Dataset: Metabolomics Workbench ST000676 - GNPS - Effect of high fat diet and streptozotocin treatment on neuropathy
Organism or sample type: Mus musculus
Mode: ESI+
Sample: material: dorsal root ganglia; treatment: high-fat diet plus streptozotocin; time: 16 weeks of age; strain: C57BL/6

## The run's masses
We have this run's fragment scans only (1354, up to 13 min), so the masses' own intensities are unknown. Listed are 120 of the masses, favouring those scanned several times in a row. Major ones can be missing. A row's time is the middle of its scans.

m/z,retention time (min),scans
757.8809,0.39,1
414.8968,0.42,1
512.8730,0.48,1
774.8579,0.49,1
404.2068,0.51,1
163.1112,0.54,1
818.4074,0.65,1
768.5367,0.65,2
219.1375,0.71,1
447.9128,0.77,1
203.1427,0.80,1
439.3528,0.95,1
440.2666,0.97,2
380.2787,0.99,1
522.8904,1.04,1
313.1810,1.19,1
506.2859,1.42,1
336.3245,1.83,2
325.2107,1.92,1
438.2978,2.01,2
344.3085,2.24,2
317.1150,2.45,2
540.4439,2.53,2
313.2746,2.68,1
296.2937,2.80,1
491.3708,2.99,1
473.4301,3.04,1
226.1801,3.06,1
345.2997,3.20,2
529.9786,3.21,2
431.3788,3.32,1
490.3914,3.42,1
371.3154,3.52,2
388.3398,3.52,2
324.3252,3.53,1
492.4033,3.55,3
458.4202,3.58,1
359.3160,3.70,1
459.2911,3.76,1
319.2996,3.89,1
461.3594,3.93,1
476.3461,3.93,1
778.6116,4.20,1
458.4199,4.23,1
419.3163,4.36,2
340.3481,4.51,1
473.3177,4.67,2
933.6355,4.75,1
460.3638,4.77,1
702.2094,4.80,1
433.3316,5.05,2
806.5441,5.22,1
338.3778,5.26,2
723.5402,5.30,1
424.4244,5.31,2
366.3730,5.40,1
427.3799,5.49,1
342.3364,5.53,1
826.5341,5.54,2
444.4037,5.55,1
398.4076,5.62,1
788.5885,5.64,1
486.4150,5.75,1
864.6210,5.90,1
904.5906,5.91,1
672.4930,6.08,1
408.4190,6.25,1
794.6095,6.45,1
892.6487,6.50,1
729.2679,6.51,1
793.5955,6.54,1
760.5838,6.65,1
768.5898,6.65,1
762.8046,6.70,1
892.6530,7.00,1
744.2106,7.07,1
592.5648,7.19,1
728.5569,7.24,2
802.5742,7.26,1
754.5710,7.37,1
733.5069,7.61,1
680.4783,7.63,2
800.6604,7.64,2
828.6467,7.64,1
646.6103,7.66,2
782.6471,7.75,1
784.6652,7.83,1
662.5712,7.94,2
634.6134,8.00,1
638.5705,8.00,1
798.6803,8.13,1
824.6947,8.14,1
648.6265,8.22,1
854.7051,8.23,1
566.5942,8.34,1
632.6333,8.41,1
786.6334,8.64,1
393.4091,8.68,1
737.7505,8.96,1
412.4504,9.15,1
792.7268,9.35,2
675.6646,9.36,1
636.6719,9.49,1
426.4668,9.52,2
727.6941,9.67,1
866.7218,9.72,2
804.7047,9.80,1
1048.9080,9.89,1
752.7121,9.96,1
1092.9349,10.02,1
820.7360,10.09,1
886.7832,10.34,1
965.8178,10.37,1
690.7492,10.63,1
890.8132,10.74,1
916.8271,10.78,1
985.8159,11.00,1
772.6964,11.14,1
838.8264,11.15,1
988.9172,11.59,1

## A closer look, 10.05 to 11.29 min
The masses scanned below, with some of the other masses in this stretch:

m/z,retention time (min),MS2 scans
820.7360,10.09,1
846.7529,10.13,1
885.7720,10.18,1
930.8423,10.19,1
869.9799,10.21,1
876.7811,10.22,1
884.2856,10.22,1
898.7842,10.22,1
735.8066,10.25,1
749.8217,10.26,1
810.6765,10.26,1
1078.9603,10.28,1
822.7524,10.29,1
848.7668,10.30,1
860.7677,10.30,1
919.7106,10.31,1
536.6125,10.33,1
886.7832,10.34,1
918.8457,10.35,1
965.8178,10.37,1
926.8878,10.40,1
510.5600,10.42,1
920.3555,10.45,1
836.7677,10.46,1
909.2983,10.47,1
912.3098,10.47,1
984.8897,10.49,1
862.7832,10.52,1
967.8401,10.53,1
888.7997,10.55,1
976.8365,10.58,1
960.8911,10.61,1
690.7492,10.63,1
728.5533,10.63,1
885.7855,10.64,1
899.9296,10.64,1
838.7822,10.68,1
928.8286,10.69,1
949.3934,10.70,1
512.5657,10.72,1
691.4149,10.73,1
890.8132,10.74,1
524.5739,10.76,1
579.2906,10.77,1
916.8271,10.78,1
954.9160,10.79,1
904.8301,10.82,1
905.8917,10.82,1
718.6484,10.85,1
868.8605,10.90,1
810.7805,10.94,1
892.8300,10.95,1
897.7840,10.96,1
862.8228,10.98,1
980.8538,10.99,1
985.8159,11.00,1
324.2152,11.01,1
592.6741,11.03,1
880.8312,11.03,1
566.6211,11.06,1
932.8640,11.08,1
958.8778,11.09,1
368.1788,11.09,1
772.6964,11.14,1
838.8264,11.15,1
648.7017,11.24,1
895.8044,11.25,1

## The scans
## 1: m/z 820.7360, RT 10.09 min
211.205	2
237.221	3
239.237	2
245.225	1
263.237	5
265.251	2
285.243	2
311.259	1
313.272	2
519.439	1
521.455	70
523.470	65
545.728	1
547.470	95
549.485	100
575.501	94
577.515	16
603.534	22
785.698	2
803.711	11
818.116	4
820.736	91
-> Lipid: TG 48:2 (C51H94O6, [M+NH4]+).
Assigned peaks:
820.736: C51H98NO6+ (precursor)
803.711: C51H95O6+ (NH3 lost)
603.534: C39H71O4+
575.501: C37H67O4+
549.485: C35H65O4+
547.470: C35H63O4+
523.470: C33H63O4+
521.455: C33H61O4+
263.237: C18H31O+

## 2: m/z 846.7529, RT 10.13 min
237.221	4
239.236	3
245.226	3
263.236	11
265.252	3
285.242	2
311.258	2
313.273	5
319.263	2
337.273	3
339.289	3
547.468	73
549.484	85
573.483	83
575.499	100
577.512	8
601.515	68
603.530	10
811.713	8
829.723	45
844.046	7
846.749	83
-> triacylglycerol; TG 50:3; C53H96O6; [M+NH4]+.
Assigned peaks:
846.749: C53H100NO6+ (precursor)
811.713: C53H95O5+ (H2O + NH3 lost)
313.273: C19H37O3+
263.236: C18H31O+
237.221: C16H29O+

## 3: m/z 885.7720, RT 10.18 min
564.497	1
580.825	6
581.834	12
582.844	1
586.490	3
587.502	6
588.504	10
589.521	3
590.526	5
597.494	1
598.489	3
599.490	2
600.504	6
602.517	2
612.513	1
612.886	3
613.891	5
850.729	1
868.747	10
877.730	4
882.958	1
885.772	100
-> Ion formula probably C56H102NO6+. What was isolated is the M+1 isotope of that ion.

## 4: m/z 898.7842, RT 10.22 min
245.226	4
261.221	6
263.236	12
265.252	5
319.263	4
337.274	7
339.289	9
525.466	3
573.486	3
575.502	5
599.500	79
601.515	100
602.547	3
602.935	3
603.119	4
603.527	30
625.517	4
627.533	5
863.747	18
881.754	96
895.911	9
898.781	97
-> Composition C57H104NO6+; not identified further.

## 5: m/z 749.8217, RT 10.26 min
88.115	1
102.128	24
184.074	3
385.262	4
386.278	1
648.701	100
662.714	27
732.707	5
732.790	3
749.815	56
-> Low-mass fragments fit 102.128 C6H16N+. Candidate ion formulas, none certain: C50H105N2O+, score 0.33. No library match.

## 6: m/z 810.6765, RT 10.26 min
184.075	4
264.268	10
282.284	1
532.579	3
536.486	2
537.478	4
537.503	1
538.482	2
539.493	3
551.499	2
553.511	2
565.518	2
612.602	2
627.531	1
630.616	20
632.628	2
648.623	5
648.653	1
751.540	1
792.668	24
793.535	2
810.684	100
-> Fragments are those of a hexosylceramide. Mass fits HexCer 18:1;O2/24:1, C48H91NO8, as [M+H]+.
Assigned peaks:
810.684: C48H92NO8+ (precursor)
792.668: C48H90NO7+ (H2O lost)
648.623: C46H80O+•
630.616: C42H80NO2+ (C6H12O6 lost)
565.518: C36H69O4+
532.579: C37H74N+
264.268: C18H34N+

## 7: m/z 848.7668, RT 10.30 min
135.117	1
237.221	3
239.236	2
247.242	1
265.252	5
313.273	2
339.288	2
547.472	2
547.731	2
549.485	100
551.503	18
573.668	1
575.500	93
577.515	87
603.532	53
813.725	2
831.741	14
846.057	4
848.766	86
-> Lipid: TG 50:2 (C53H98O6, [M+NH4]+). Sum composition; the individual chains are not resolved.
Assigned peaks:
848.766: C53H102NO6+ (precursor)
831.741: C53H99O6+ (NH3 lost)
603.532: C39H71O4+
575.500: C37H67O4+
551.503: C35H67O4+
549.485: C35H65O4+
265.252: C18H33O+

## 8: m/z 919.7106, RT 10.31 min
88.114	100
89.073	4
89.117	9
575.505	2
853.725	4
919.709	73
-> Ion formula probably C57H100KO6+. Another ion of the same compound would help confirm this.

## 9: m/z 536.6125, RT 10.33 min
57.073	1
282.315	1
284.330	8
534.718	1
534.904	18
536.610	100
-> Likely formula C37H78N ([M]+, ion C37H78N+).

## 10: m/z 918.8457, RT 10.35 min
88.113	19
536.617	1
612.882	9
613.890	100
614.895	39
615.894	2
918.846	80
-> Ion formula probably C58H112NO6+. This scan alone may not settle the call.

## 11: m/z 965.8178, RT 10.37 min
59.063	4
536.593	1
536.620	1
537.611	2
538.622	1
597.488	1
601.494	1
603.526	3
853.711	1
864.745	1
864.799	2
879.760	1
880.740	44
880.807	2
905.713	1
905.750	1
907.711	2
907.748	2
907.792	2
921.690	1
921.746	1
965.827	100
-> Ion formula probably C61H109N2O6+. Another ion of the same compound would help confirm this. Estimated probability 0.62.
Assigned peaks:
965.827: C61H109N2O6+ (precursor)
907.748: C57H99N2O6+ (C4H10 lost)
880.740: C56H98NO6+ (C5H11N lost)
603.526: C41H67N2O+
537.611: C36H77N2+

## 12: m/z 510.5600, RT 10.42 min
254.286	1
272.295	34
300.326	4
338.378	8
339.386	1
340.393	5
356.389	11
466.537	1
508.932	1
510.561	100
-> Likely formula C34H72NO ([M]+, ion C34H72NO+). Estimated probability 0.77.
Assigned peaks:
510.561: C34H72NO+ (precursor)
356.389: C23H50NO+ (C11H22 lost)
340.393: C23H50N+ (C11H22O lost)
338.378: C23H48N+ (C11H24O lost)
300.326: C19H42NO+
272.295: C17H38NO+
Structure candidates for C34H72NO [M]+, most likely first:
0.14 CCCCCCCCCCCCCCCCC[N+](CCO)(CCCC)CCCCCCCCCCC (in silico)
0.86 not listed

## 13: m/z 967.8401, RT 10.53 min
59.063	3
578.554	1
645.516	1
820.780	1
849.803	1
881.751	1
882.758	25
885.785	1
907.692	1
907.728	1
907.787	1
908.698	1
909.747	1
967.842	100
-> Ion formula probably C61H111N2O6+. Another ion of the same compound would help confirm this. Estimated probability 0.67.
Assigned peaks:
967.842: C61H111N2O6+ (precursor)
882.758: C56H100NO6+ (C5H11N lost)

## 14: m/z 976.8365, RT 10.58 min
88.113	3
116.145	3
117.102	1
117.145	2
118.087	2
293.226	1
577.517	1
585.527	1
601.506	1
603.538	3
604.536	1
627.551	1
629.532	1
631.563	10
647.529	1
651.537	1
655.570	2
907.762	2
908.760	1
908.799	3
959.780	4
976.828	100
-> Ion formula probably C63H110NO6+. This scan alone may not settle the call. Estimated probability 0.73.
Assigned peaks:
976.828: C63H110NO6+ (precursor)
907.762: C58H101NO6+•
651.537: C43H71O4+
631.563: C41H75O4+
629.532: C44H69O2+
627.551: C45H71O+
603.538: C39H71O4+
585.527: C39H69O3+
577.517: C37H69O4+
293.226: C22H29+

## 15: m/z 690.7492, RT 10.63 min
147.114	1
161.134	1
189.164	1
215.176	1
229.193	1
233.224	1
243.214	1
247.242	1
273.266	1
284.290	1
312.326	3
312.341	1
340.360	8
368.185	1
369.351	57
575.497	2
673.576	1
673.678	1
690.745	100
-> Candidate ion formulas, none certain: C47H96NO+, score 0.78. Assuming C47H96NO+: fragment formulas: 340.360 C22H46NO+, 312.326 C20H42NO+. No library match.

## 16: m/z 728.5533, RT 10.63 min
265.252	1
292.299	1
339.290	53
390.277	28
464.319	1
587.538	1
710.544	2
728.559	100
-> Likely formula C41H78NO7P ([M+H]+, ion C41H79NO7P+). Estimated probability 1.00.
Assigned peaks:
728.559: C41H79NO7P+ (precursor)
339.290: C21H39O3+

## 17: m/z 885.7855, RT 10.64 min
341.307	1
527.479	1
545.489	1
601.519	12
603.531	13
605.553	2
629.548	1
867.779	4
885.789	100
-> Ion formula probably C57H105O6+.
Assigned peaks:
885.789: C57H105O6+ (precursor)
867.779: C57H103O5+ (H2O lost)
629.548: C41H73O4+
605.553: C39H73O4+
603.531: C39H71O4+
601.519: C39H69O4+
527.479: C36H63O2+
341.307: C21H41O3+

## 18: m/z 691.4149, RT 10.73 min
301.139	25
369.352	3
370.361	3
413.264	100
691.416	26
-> Ion formula probably C40H60NaO8+. This scan alone may not settle the call. Estimated probability 0.75.
Assigned peaks:
691.416: C40H60NaO8+ (precursor)
413.264: C24H38NaO4+

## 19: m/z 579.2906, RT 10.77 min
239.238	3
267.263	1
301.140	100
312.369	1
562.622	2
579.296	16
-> Ion formula probably C32H44NaO8+. Estimated probability 0.80.
Assigned peaks:
579.296: C32H44NaO8+ (precursor)
301.140: C16H22NaO4+

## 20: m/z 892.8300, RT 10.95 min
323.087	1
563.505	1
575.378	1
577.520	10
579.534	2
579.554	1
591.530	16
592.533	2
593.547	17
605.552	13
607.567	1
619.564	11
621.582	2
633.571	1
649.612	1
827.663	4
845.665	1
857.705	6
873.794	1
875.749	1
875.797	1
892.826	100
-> Lipid: TG 53:1 (C56H106O6, [M+NH4]+). Sum composition; the individual chains are not resolved.
Assigned peaks:
892.826: C56H110NO6+ (precursor)
621.582: C40H77O4+
619.564: C40H75O4+
607.567: C39H75O4+
605.552: C39H73O4+
593.547: C38H73O4+
579.534: C37H71O4+
577.520: C37H69O4+

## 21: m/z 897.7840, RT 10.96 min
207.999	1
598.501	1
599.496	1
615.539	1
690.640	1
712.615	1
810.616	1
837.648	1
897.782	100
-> Appears at about the same time as scan 20, and the two masses fit one molecule, C56H106O6, as [M+NH4]+ there and [M+Na]+ here. The ion is then C56H106NaO6+.

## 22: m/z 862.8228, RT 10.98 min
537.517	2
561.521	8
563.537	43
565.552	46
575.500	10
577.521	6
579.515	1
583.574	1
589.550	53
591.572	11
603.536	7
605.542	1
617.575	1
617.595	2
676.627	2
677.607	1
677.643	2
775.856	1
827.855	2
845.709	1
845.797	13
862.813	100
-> Composition C55H108NO5+; not identified further. This scan alone may not settle the call.

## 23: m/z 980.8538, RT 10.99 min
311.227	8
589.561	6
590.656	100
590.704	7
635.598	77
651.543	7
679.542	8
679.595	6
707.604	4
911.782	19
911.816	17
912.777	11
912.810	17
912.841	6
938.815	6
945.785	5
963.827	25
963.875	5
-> Ion formula probably C61H115NNaO6+. Another ion of the same compound would help confirm this.

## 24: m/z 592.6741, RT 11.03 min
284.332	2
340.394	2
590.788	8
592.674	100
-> Ion formula probably C41H86N+.

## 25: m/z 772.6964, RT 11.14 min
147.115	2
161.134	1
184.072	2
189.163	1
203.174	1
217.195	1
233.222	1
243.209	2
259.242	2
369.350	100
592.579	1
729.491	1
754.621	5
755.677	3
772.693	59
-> Likely the lipid CE 26:5 (C53H86O2, [M+NH4]+). Estimated probability 0.73.
Assigned peaks:
772.693: C53H90NO2+ (precursor)
369.350: C27H45+

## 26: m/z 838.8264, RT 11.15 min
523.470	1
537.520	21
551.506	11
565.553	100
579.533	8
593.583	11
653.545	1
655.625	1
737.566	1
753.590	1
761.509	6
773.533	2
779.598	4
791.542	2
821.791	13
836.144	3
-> Ion formula probably C53H108NO5+.
Assigned peaks:
821.791: C53H105O5+ (NH3 lost)
593.583: C39H77O3+
565.553: C37H73O3+

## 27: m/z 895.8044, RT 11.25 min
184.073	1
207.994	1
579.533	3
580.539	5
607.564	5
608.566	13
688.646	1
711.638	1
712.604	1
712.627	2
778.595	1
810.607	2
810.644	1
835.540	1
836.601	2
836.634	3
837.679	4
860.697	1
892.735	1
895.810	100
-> Composition C57H108NaO5+; not identified further. Another ion of the same compound would help confirm this.

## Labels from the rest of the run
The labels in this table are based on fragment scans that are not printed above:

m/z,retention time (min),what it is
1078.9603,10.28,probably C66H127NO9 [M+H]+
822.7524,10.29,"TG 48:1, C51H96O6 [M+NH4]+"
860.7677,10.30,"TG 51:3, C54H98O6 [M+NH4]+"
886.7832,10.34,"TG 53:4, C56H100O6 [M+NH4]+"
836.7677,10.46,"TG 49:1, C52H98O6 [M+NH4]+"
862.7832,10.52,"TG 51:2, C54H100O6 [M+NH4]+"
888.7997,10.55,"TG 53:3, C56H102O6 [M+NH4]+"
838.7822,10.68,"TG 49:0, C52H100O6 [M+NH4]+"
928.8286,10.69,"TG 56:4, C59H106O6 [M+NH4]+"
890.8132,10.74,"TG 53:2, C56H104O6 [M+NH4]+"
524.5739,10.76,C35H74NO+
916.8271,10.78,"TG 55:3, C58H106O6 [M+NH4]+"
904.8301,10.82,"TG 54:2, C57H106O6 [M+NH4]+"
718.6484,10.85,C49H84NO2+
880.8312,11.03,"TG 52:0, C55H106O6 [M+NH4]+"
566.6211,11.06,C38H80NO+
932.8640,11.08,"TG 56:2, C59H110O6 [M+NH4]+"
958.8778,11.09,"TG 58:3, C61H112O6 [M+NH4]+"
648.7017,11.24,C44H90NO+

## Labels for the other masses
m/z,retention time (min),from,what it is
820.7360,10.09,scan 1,"TG 48:2, C51H94O6 [M+NH4]+"
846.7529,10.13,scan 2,"TG 50:3, C53H96O6 [M+NH4]+"
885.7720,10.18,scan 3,perhaps an isotope peak of C56H102NO6+
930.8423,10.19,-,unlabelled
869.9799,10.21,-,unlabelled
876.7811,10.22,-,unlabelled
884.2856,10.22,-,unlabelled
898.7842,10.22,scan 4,probably C57H104NO6+
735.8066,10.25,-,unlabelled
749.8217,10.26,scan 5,unlabelled
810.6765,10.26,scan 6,"HexCer 18:1;O2/24:1, C48H91NO8 [M+H]+"
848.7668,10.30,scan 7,"TG 50:2, C53H98O6 [M+NH4]+"
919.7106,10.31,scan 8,tentatively C57H100KO6+
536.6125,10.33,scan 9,probably C37H78N [M]+
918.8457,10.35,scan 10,tentatively C58H112NO6+
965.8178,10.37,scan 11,tentatively C61H109N2O6+
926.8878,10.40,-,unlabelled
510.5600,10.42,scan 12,probably C34H72NO [M]+
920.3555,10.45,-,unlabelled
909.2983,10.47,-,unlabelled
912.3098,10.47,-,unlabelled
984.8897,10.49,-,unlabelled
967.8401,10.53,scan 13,tentatively C61H111N2O6+
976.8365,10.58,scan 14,tentatively C63H110NO6+
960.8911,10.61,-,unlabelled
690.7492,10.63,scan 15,unlabelled
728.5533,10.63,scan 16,probably C41H78NO7P [M+H]+
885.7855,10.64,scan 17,tentatively C57H105O6+
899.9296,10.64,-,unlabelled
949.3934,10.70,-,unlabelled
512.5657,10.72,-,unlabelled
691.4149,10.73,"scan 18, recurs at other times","tentatively C40H60NaO8+ (perhaps background, or a peak's tail)"
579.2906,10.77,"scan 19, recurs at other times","tentatively C32H44NaO8+ (perhaps background, or a peak's tail)"
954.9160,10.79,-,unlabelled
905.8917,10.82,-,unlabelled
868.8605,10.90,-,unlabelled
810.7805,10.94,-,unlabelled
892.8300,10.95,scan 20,"TG 53:1, C56H106O6 [M+NH4]+"
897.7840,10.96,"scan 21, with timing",probably [M+Na]+ of the molecule that gives 892.8300 (TG 53:1)
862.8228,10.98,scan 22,probably C55H108NO5+
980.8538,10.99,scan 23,tentatively C61H115NNaO6+
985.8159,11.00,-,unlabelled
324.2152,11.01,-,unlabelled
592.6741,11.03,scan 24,tentatively C41H86N+
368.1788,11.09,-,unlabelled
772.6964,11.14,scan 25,"likely CE 26:5, C53H86O2 [M+NH4]+"
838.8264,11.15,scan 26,tentatively C53H108NO5+
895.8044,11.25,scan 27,probably C57H108NaO5+

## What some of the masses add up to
- At 10.95 min, 2 masses probably come from one molecule, TG 53:1 (C56H106O6): 892.8300 [M+NH4]+ and 897.7840 [M+Na]+.